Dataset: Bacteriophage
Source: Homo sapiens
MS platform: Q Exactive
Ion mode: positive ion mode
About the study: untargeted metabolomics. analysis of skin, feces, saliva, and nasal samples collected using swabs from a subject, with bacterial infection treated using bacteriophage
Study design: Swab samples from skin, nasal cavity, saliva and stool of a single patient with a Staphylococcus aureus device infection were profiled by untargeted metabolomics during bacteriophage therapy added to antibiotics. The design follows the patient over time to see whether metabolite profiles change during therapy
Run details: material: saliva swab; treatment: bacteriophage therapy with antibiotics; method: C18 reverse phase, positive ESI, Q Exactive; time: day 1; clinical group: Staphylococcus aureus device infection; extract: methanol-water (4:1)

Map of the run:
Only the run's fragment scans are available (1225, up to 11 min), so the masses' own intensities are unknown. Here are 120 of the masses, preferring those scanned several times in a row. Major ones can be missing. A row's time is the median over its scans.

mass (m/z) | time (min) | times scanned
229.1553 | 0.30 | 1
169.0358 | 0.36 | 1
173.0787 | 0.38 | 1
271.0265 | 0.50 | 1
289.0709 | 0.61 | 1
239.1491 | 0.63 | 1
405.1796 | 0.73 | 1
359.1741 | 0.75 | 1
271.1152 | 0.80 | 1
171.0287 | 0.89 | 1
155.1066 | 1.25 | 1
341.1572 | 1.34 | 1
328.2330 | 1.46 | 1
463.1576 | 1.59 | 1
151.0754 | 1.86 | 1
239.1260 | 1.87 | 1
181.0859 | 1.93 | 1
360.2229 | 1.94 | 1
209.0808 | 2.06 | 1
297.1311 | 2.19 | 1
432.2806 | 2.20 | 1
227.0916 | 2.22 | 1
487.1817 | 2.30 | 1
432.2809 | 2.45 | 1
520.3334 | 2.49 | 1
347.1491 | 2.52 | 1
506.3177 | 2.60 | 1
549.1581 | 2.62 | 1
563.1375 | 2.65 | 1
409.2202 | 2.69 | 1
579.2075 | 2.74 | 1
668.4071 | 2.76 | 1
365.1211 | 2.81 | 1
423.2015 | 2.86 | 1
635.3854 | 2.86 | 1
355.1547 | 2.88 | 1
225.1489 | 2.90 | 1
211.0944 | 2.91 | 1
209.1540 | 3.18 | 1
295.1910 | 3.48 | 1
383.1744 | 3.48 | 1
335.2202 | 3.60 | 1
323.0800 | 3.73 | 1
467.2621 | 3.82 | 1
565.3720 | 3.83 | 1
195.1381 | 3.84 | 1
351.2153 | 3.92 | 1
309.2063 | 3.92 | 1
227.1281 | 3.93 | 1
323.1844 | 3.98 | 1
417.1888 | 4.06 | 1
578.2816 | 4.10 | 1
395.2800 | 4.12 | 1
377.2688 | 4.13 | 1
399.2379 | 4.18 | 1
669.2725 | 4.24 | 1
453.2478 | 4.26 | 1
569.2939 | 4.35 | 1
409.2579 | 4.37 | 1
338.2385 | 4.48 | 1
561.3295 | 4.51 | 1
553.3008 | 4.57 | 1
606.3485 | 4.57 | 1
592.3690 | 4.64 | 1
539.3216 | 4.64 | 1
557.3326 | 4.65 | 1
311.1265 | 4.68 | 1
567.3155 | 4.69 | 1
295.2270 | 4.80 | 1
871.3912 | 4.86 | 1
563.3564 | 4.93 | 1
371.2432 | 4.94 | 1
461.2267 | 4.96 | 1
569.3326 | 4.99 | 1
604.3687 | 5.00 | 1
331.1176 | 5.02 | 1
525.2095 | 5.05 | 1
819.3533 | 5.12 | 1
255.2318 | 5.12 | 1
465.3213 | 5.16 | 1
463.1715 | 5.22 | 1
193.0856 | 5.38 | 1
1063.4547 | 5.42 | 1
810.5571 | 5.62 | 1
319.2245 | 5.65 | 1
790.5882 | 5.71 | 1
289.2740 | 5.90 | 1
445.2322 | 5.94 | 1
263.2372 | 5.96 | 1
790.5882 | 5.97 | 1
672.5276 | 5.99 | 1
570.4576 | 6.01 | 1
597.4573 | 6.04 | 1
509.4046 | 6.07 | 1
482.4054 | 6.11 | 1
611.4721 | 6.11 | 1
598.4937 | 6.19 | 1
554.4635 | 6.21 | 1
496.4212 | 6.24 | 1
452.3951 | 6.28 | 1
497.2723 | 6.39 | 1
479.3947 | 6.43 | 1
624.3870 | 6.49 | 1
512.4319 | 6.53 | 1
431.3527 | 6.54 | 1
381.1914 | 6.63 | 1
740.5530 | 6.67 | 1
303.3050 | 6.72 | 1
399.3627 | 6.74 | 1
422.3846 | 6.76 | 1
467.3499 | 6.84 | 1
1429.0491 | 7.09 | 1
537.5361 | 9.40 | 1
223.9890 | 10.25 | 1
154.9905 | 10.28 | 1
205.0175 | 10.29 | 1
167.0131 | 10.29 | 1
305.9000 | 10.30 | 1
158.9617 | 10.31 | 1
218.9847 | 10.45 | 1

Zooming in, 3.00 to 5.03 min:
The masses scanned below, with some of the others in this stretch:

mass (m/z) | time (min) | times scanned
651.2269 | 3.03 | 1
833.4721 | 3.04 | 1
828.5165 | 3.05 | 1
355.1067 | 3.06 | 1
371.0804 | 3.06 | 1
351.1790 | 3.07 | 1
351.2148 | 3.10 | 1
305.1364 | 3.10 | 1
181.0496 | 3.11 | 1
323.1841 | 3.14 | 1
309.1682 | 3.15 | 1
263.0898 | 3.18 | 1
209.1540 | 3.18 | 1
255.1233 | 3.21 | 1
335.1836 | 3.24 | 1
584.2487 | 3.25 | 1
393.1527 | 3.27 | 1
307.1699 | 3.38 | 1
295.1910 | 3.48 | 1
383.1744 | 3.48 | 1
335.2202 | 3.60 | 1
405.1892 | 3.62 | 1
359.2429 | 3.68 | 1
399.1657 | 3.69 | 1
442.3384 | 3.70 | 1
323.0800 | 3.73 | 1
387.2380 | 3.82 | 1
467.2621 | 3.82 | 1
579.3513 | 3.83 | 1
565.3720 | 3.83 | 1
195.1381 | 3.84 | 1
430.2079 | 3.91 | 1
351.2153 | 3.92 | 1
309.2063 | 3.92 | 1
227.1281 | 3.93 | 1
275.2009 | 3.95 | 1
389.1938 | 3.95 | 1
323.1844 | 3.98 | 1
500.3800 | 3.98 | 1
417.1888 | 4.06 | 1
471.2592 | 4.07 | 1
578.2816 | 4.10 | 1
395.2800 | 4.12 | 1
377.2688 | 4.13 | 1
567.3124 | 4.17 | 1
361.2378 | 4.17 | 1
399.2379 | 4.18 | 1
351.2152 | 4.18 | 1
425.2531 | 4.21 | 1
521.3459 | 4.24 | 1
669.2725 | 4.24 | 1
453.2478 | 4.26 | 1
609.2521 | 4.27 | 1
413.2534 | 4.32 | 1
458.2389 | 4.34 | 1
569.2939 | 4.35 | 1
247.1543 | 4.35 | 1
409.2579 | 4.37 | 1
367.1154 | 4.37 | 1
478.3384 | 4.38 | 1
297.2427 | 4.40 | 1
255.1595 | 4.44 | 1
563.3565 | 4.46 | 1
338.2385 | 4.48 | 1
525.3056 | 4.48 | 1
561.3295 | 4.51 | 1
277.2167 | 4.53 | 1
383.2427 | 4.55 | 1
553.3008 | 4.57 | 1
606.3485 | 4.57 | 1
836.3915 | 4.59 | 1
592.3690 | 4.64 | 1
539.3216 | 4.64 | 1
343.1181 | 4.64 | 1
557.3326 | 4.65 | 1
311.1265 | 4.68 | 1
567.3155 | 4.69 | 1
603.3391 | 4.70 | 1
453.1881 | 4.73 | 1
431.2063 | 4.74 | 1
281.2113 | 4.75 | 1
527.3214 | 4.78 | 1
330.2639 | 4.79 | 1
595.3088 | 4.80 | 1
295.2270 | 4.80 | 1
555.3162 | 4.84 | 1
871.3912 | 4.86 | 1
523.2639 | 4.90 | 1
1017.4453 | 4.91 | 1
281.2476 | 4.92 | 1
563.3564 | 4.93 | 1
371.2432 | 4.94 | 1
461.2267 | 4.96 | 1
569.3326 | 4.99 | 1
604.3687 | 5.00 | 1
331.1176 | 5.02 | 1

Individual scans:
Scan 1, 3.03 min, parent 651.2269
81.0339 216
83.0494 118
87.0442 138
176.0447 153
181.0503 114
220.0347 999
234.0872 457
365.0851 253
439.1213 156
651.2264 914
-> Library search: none. Ranked ion formulas (unconfirmed): C29H40NaO15+, score 0.18. Fragments with one fitting formula: 87.0442 C4H7O2+, 83.0494 C5H7O+, 81.0339 C5H5O+.

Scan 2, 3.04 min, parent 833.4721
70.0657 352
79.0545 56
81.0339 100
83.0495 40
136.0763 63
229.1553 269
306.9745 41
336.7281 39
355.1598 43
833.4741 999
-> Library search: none. No confident formula. Fragments with one fitting formula: 136.0763 C8H10NO+, 83.0495 C5H7O+, 81.0339 C5H5O+, 79.0545 C6H7+, 70.0657 C4H8N+. Often a marker: 136.0763 (tyrosine immonium), 70.0657 (proline immonium); isomers are possible.

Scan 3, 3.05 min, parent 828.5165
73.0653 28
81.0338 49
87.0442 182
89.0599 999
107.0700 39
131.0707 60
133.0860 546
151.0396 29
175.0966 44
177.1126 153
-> Tentatively OCCOCCOCCOCCOCCOCCOCCOCCOCCOCCOCCOCCOCCOCCOCCOCCOCCOCCO (C36H74O19, [M+NH4]+). Class: Organooxygen compounds.
Fragment ions:
- 177.1126: C8H17O4+
- 175.0966: C8H15O4+
- 133.0860: C6H13O3+
- 131.0707: C6H11O3+
- 89.0599: C4H9O2+
- 87.0442: C4H7O2+
- 81.0338: C5H5O+
Structure candidates for C36H74O19 [M+NH4]+, most likely first:
- OCCOCCOCCOCCOCCOCCOCCOCCOCCOCCOCCOCCOCCOCCOCCOCCOCCOCCO (69%)
- not listed (31%)

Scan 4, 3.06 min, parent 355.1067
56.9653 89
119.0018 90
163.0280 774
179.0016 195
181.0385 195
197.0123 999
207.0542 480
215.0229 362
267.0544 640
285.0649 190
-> Likely metal adduct ion.

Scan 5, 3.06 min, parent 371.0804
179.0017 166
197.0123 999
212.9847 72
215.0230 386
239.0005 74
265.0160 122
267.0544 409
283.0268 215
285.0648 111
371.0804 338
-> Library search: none. Ranked ion formulas (unconfirmed): C16H19O8S+, score 0.17.

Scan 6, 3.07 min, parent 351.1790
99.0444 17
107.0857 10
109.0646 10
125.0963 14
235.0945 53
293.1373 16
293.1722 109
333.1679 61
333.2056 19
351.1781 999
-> Tentative composition C17H28NaO6+. A better scan would help confirm this.
Fragment ions:
- 351.1781: precursor
- 333.1679: C17H26NaO5+
- 293.1722: C15H26NaO4+
- 293.1373: C14H22NaO5+
- 235.0945: C11H16NaO4+
- 125.0963: C8H13O+
- 109.0646: C7H9O+
- 107.0857: C8H11+
- 99.0444: C5H7O2+

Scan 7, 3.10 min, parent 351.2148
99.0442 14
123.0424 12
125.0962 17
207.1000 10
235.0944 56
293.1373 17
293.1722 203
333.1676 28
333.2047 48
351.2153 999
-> Tentative composition C18H32NaO5+.
Fragment ions:
- 351.2153: precursor
- 333.2047: C18H30NaO4+
- 293.1722: C15H26NaO4+
- 293.1373: C14H22NaO5+
- 235.0944: C11H16NaO4+
- 207.1000: C10H16NaO3+
- 125.0962: C8H13O+
- 123.0424: C5H8NaO2+
- 99.0442: C5H7O2+

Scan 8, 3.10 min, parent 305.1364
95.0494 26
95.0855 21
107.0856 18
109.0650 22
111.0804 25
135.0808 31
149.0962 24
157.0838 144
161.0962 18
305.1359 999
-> Likely formula C15H22O5 ([M+Na]+, ion C15H22NaO5+).
Fragment ions:
- 305.1359: precursor
- 161.0962: C11H13O+
- 157.0838: C6H14NaO3+
- 149.0962: C10H13O+
- 135.0808: C9H11O+
- 111.0804: C7H11O+
- 109.0650: C7H9O+
- 107.0856: C8H11+
- 95.0855: C7H11+
- 95.0494: C6H7O+

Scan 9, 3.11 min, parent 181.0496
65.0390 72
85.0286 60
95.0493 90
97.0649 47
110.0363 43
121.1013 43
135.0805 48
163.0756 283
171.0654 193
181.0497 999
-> Composition C9H9O4+; not identified further.

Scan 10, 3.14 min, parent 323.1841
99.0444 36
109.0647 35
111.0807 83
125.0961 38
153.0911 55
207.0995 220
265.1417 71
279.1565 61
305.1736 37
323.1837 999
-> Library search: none. Ranked ion formulas (unconfirmed): C16H28NaO5+, score 0.19. Neutral losses: H2O to 305.1736. Fragments with one fitting formula: 125.0961 C8H13O+, 111.0807 C7H11O+, 109.0647 C7H9O+, 99.0444 C5H7O2+.

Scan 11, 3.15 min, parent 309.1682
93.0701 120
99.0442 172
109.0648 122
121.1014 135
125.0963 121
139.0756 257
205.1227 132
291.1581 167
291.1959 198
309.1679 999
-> Tentative composition C15H26NaO5+. This spectrum alone may not be enough to confirm it.
Fragment ions:
- 309.1679: precursor
- 205.1227: C13H17O2+
- 139.0756: C8H11O2+
- 125.0963: C8H13O+
- 121.1014: C9H13+
- 109.0648: C7H9O+
- 99.0442: C5H7O2+
- 93.0701: C7H9+

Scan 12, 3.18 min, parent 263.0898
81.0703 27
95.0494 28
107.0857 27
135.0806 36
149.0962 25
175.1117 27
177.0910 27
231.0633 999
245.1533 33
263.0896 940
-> Likely formula C12H16O5 ([M+Na]+, ion C12H16NaO5+).
Fragment ions:
- 263.0896: precursor
- 231.0633: C11H12NaO4+

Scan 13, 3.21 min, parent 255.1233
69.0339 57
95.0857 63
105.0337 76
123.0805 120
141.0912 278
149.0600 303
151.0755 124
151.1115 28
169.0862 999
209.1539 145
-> Likely formula C13H18O5 ([M+H]+, ion C13H19O5+).
Fragment ions:
- 169.0862: C9H13O3+
- 151.0755: C9H11O2+
- 149.0600: C9H9O2+
- 141.0912: C8H13O2+
- 123.0805: C8H11O+
- 105.0337: C7H5O+
- 95.0857: C7H11+
- 69.0339: C4H5O+

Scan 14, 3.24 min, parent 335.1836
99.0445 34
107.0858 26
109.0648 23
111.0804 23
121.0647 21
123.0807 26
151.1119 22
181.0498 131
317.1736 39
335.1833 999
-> Tentative composition C17H28NaO5+. This spectrum alone may not be enough to confirm it.
Fragment ions:
- 335.1833: precursor
- 317.1736: C17H26NaO4+
- 181.0498: C9H9O4+
- 151.1119: C10H15O+
- 123.0807: C8H11O+
- 121.0647: C8H9O+
- 111.0804: C7H11O+
- 109.0648: C7H9O+
- 107.0858: C8H11+
- 99.0445: C5H7O2+

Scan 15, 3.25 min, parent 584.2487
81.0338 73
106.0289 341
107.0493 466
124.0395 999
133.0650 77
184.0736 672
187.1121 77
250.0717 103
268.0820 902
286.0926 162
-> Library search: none. Ranked ion formulas (unconfirmed): C31H38NO10+, score 0.60. If C31H38NO10+: fragment formulas: 286.0926 C12H16NO7+, 268.0820 C12H14NO6+, 250.0717 C12H12NO5+, 187.1121 C13H15O+, 133.0650 C9H9O+, 124.0395 C6H6NO2+, 107.0493 C7H7O+, 106.0289 C6H4NO+, 81.0338 C5H5O+.

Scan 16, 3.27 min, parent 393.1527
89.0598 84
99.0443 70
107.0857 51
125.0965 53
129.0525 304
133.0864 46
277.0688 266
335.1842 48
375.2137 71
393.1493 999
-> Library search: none. Ranked ion formulas (unconfirmed): C18H26NaO8+, score 0.12. Fragments with one fitting formula: 133.0864 C6H13O3+, 125.0965 C8H13O+, 107.0857 C8H11+, 99.0443 C5H7O2+, 89.0598 C4H9O2+. Often a marker: 133.0864 (polyethylene glycol unit), 89.0598 (polyethylene glycol unit); isomers are possible.

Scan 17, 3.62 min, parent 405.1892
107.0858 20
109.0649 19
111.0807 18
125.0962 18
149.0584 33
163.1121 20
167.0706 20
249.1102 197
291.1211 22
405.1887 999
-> Likely formula C20H30O7 ([M+Na]+, ion C20H30NaO7+).
Fragment ions:
- 405.1887: precursor
- 291.1211: C14H20NaO5+
- 249.1102: C12H18NaO4+
- 167.0706: C9H11O3+
- 163.1121: C11H15O+
- 149.0584: C7H10NaO2+
- 125.0962: C8H13O+
- 111.0807: C7H11O+
- 109.0649: C7H9O+
- 107.0858: C8H11+
Structure candidates for C20H30O7 [M+Na]+, most likely first:
- Botcinin I, CCCCC(=O)C=CC(=O)OC1C(C)OC2(C)C(O)C(C)C(=O)OC2C1C (24%)
- not listed (76%)

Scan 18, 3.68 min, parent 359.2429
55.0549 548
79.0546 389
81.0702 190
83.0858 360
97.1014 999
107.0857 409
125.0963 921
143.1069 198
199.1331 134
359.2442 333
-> C19H35O6+ fits the precursor's mass; [M+H]+ of C19H34O6. Structure not assigned.
Fragment ions:
- 359.2442: precursor
- 199.1331: C11H19O3+
- 143.1069: C8H15O2+
- 125.0963: C8H13O+
- 107.0857: C8H11+
- 97.1014: C7H13+
- 83.0858: C6H11+
- 81.0702: C6H9+
- 79.0546: C6H7+
- 55.0549: C4H7+

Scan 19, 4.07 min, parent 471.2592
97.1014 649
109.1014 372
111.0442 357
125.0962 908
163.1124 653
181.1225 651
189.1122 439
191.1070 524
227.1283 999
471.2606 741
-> Tentative composition C24H39O9+.
Fragment ions:
- 471.2606: precursor
- 227.1283: C12H19O4+
- 191.1070: C12H15O2+
- 189.1122: C9H17O4+
- 181.1225: C11H17O2+
- 163.1124: C11H15O+
- 125.0962: C8H13O+
- 111.0442: C6H7O2+
- 109.1014: C8H13+
- 97.1014: C7H13+

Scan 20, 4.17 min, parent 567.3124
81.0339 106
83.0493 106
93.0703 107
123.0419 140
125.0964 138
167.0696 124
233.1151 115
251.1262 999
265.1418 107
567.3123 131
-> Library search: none. No confident formula. Fragments with one fitting formula: 125.0964 C8H13O+, 93.0703 C7H9+, 83.0493 C5H7O+, 81.0339 C5H5O+.

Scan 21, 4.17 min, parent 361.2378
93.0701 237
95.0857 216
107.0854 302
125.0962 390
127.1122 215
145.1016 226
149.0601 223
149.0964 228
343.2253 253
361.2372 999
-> Composition C22H33O4+; not identified further.
Fragment ions:
- 361.2372: precursor
- 149.0964: C10H13O+
- 149.0601: C9H9O2+
- 145.1016: C11H13+
- 127.1122: C8H15O+
- 125.0962: C8H13O+
- 107.0854: C8H11+
- 95.0857: C7H11+
- 93.0701: C7H9+

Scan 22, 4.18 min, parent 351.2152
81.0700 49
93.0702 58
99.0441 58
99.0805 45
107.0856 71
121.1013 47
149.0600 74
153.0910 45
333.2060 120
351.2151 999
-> Tentative composition C20H31O5+. This ion alone may not settle the call.
Fragment ions:
- 351.2151: precursor
- 333.2060: C20H29O4+
- 153.0910: C9H13O2+
- 149.0600: C9H9O2+
- 121.1013: C9H13+
- 107.0856: C8H11+
- 99.0805: C6H11O+
- 99.0441: C5H7O2+
- 93.0702: C7H9+
- 81.0700: C6H9+

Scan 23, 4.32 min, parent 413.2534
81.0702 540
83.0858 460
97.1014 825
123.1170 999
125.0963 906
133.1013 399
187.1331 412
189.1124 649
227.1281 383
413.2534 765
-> Tentative composition C22H37O7+.
Fragment ions:
- 413.2534: precursor
- 227.1281: C12H19O4+
- 189.1124: C9H17O4+
- 187.1331: C10H19O3+
- 133.1013: C10H13+
- 125.0963: C8H13O+
- 123.1170: C9H15+
- 97.1014: C7H13+
- 83.0858: C6H11+
- 81.0702: C6H9+

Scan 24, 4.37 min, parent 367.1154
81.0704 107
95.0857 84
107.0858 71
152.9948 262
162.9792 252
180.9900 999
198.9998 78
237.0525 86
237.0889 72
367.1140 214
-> Precursor ion composition C14H24O9P+; no structure assigned.
Fragment ions:
- 367.1140: precursor
- 237.0889: C9H18O5P+
- 237.0525: C8H14O6P+
- 198.9998: C4H8O7P+
- 180.9900: C4H6O6P+
- 162.9792: C4H4O5P+
- 152.9948: C3H6O5P+
- 107.0858: C8H11+
- 95.0857: C7H11+
- 81.0704: C6H9+

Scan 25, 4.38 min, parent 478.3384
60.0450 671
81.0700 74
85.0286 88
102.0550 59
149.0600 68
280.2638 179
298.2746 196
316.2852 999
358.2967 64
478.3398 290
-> Composition C24H48NO8+; not identified further. Class: Sphingolipids.
Fragment ions:
- 478.3398: precursor
- 358.2967: C20H40NO4+
- 316.2852: C18H38NO3+
- 298.2746: C18H36NO2+
- 280.2638: C18H34NO+
- 149.0600: C9H9O2+
- 102.0550: C4H8NO2+
- 85.0286: C4H5O2+
- 81.0700: C6H9+
- 60.0450: C2H6NO+

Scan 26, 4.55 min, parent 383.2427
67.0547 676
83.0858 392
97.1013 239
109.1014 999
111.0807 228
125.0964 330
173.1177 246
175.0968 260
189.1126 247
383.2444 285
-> Formula only (level 4): C21H34O6, [M+H]+.
Fragment ions:
- 383.2444: precursor
- 189.1126: C9H17O4+
- 175.0968: C8H15O4+
- 173.1177: C9H17O3+
- 125.0964: C8H13O+
- 111.0807: C7H11O+
- 109.1014: C8H13+
- 97.1013: C7H13+
- 83.0858: C6H11+
- 67.0547: C5H7+

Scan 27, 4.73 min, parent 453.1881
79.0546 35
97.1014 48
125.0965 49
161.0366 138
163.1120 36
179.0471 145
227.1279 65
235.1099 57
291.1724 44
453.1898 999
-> Likely formula C24H30O7 ([M+Na]+, ion C24H30NaO7+). This ion alone may not settle the call.
Fragment ions:
- 453.1898: precursor
- 291.1724: C19H24NaO+
- 235.1099: C15H16NaO+
- 227.1279: C12H19O4+
- 179.0471: C11H8NaO+
- 163.1120: C11H15O+
- 125.0965: C8H13O+
- 97.1014: C7H13+
- 79.0546: C6H7+

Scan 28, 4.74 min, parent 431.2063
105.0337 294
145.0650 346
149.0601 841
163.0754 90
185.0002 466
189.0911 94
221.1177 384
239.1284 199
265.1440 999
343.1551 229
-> Elutes with scan 27, and together they fit one molecule, C24H30O7, as [M+Na]+ there and [M+H]+ here. The ion is then C24H31O7+.
Fragment ions:
- 343.1551: C20H23O5+
- 265.1440: C15H21O4+
- 239.1284: C13H19O4+
- 221.1177: C13H17O3+
- 189.0911: C12H13O2+
- 163.0754: C10H11O2+
- 149.0601: C9H9O2+
- 145.0650: C10H9O+
- 105.0337: C7H5O+

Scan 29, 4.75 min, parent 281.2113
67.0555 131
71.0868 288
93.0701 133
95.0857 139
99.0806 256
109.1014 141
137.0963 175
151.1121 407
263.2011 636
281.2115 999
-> Likely formula C17H28O3 ([M+H]+, ion C17H29O3+).
Fragment ions:
- 281.2115: precursor
- 263.2011: C17H27O2+
- 151.1121: C10H15O+
- 137.0963: C9H13O+
- 109.1014: C8H13+
- 99.0806: C6H11O+
- 95.0857: C7H11+
- 93.0701: C7H9+
Structure candidates for C17H28O3 [M+H]+, most likely first:
- 5-Pentyl-2-furanoctanoic acid, CCCCCc1ccc(CCCCCCCC(=O)O)o1 (34%)
- not listed (66%)

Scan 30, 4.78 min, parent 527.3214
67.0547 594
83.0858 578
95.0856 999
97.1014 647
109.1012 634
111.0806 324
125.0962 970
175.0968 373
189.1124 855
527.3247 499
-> Precursor ion composition C28H47O9+; no structure assigned.
Fragment ions:
- 527.3247: precursor
- 189.1124: C9H17O4+
- 175.0968: C8H15O4+
- 125.0962: C8H13O+
- 111.0806: C7H11O+
- 109.1012: C8H13+
- 97.1014: C7H13+
- 95.0856: C7H11+
- 83.0858: C6H11+
- 67.0547: C5H7+

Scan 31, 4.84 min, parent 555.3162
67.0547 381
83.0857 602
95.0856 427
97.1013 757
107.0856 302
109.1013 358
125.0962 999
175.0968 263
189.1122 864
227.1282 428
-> Level 4: C29H47O10+.
Fragment ions:
- 227.1282: C12H19O4+
- 189.1122: C9H17O4+
- 175.0968: C8H15O4+
- 125.0962: C8H13O+
- 109.1013: C8H13+
- 107.0856: C8H11+
- 97.1013: C7H13+
- 95.0856: C7H11+
- 83.0857: C6H11+
- 67.0547: C5H7+

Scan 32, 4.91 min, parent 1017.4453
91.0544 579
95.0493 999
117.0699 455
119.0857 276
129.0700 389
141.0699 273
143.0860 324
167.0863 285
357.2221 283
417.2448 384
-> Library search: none. No confident formula. Fragments with one fitting formula: 167.0863 C13H11+, 143.0860 C11H11+, 141.0699 C11H9+, 129.0700 C10H9+, 119.0857 C9H11+, 117.0699 C9H9+, 95.0493 C6H7O+, 91.0544 C7H7+. Often a marker: 91.0544 (benzyl or tropylium); isomers are possible.

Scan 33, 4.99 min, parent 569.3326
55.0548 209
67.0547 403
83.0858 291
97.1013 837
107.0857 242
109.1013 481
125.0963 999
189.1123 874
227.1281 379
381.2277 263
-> Formula only (level 4): ion C30H49O10+; adduct uncertain.
Fragment ions:
- 381.2277: C21H33O6+
- 227.1281: C12H19O4+
- 189.1123: C9H17O4+
- 125.0963: C8H13O+
- 109.1013: C8H13+
- 107.0857: C8H11+
- 97.1013: C7H13+
- 83.0858: C6H11+
- 67.0547: C5H7+
- 55.0548: C4H7+

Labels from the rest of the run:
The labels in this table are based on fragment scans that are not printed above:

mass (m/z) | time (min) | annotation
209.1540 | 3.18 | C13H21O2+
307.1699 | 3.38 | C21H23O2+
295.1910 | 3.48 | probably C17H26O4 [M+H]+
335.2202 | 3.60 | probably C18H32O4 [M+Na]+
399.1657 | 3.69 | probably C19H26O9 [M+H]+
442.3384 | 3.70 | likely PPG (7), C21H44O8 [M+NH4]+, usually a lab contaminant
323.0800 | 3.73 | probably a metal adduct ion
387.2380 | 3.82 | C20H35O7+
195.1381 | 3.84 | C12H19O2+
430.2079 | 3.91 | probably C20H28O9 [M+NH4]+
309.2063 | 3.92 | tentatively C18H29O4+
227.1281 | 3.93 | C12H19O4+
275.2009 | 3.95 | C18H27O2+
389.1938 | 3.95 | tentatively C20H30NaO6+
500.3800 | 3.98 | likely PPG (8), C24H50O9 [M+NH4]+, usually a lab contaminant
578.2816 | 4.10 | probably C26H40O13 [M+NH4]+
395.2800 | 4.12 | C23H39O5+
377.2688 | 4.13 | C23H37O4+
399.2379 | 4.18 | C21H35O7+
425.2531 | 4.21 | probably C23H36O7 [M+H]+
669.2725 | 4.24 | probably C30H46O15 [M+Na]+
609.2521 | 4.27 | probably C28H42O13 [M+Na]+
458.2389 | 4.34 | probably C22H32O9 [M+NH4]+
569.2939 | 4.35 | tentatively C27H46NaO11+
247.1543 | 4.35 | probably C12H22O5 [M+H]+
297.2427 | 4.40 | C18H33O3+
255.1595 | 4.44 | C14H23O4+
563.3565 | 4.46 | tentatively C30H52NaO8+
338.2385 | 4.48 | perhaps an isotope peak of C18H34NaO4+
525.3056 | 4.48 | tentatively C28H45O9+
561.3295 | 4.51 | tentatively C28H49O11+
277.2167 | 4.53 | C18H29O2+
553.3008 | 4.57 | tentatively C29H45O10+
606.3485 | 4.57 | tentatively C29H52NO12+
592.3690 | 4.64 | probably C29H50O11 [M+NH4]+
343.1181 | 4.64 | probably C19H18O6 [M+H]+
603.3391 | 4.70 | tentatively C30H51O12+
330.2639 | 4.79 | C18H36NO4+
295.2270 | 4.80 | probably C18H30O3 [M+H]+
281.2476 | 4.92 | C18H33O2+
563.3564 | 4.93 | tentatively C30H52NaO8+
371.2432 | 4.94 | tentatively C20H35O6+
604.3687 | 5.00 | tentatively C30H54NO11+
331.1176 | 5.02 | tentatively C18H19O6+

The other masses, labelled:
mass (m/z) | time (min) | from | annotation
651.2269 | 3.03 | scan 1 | not assigned
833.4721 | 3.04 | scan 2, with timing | probably [M+Na]+ of the molecule that gives 828.5165 (C36H74O19), usually a lab contaminant
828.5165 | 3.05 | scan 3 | tentatively OCCOCCOCCOCCOCCOCCOCCOCCOCCOCCOCCOCCOCCOCCOCCOCCOCCOCCO, C36H74O19 [M+NH4]+, usually a lab contaminant
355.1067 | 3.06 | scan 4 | probably a metal adduct ion
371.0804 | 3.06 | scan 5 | not assigned
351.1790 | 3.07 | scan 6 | tentatively C17H28NaO6+
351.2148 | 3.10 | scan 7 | tentatively C18H32NaO5+
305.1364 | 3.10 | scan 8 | probably C15H22O5 [M+Na]+
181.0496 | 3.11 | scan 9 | probably C9H9O4+
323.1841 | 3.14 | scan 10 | not assigned
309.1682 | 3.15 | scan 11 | tentatively C15H26NaO5+
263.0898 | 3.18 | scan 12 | probably C12H16O5 [M+Na]+
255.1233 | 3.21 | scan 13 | probably C13H18O5 [M+H]+
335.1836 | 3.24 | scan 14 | tentatively C17H28NaO5+
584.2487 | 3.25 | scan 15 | not assigned
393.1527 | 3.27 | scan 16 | not assigned
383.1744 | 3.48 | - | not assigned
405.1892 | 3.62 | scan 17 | probably C20H30O7 [M+Na]+
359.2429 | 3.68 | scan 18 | probably C19H34O6 [M+H]+
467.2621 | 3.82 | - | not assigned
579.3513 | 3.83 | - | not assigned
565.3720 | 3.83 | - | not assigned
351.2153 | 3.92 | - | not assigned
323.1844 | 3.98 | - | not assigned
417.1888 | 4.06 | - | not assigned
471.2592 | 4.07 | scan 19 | tentatively C24H39O9+
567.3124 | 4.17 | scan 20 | not assigned
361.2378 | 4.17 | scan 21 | C22H33O4+
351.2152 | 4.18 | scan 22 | tentatively C20H31O5+
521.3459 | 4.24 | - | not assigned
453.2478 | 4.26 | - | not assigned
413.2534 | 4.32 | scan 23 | tentatively C22H37O7+
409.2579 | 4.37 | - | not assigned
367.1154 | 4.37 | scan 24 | C14H24O9P+
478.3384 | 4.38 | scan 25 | C24H48NO8+
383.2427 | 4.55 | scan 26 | probably C21H34O6 [M+H]+
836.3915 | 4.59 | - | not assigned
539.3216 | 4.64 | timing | probably [M+H-2H2O]+ of the molecule that gives 592.3690 (C29H50O11)
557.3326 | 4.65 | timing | probably [M+H-H2O]+ of the molecule that gives 592.3690 (C29H50O11)
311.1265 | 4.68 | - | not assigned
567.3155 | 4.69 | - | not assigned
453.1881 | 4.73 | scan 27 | probably C24H30O7 [M+Na]+
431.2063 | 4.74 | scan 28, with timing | probably [M+H]+ of the molecule that gives 453.1881 (C24H30O7)
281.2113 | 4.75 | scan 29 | probably C17H28O3 [M+H]+
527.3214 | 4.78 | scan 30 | C28H47O9+
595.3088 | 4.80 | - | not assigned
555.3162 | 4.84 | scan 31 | C29H47O10+
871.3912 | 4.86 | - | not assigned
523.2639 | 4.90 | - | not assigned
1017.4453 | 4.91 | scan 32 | not assigned
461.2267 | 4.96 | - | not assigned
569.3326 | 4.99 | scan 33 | C30H49O10+

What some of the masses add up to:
- At 3.05 min, 2 masses probably come from one molecule, tentatively OCCOCCOCCOCCOCCOCCOCCOCCOCCOCCOCCOCCOCCOCCOCCOCCOCCOCCO (C36H74O19), usually a lab contaminant: 828.5165 [M+NH4]+ and 833.4721 [M+Na]+.
- At 4.64 min, 3 masses probably come from one molecule, C29H50O11: 592.3690 [M+NH4]+, 557.3326 [M+H-H2O]+ and 539.3216 [M+H-2H2O]+.
- At 4.73 min, 2 masses probably come from one molecule, C24H30O7: 453.1881 [M+Na]+ and 431.2063 [M+H]+.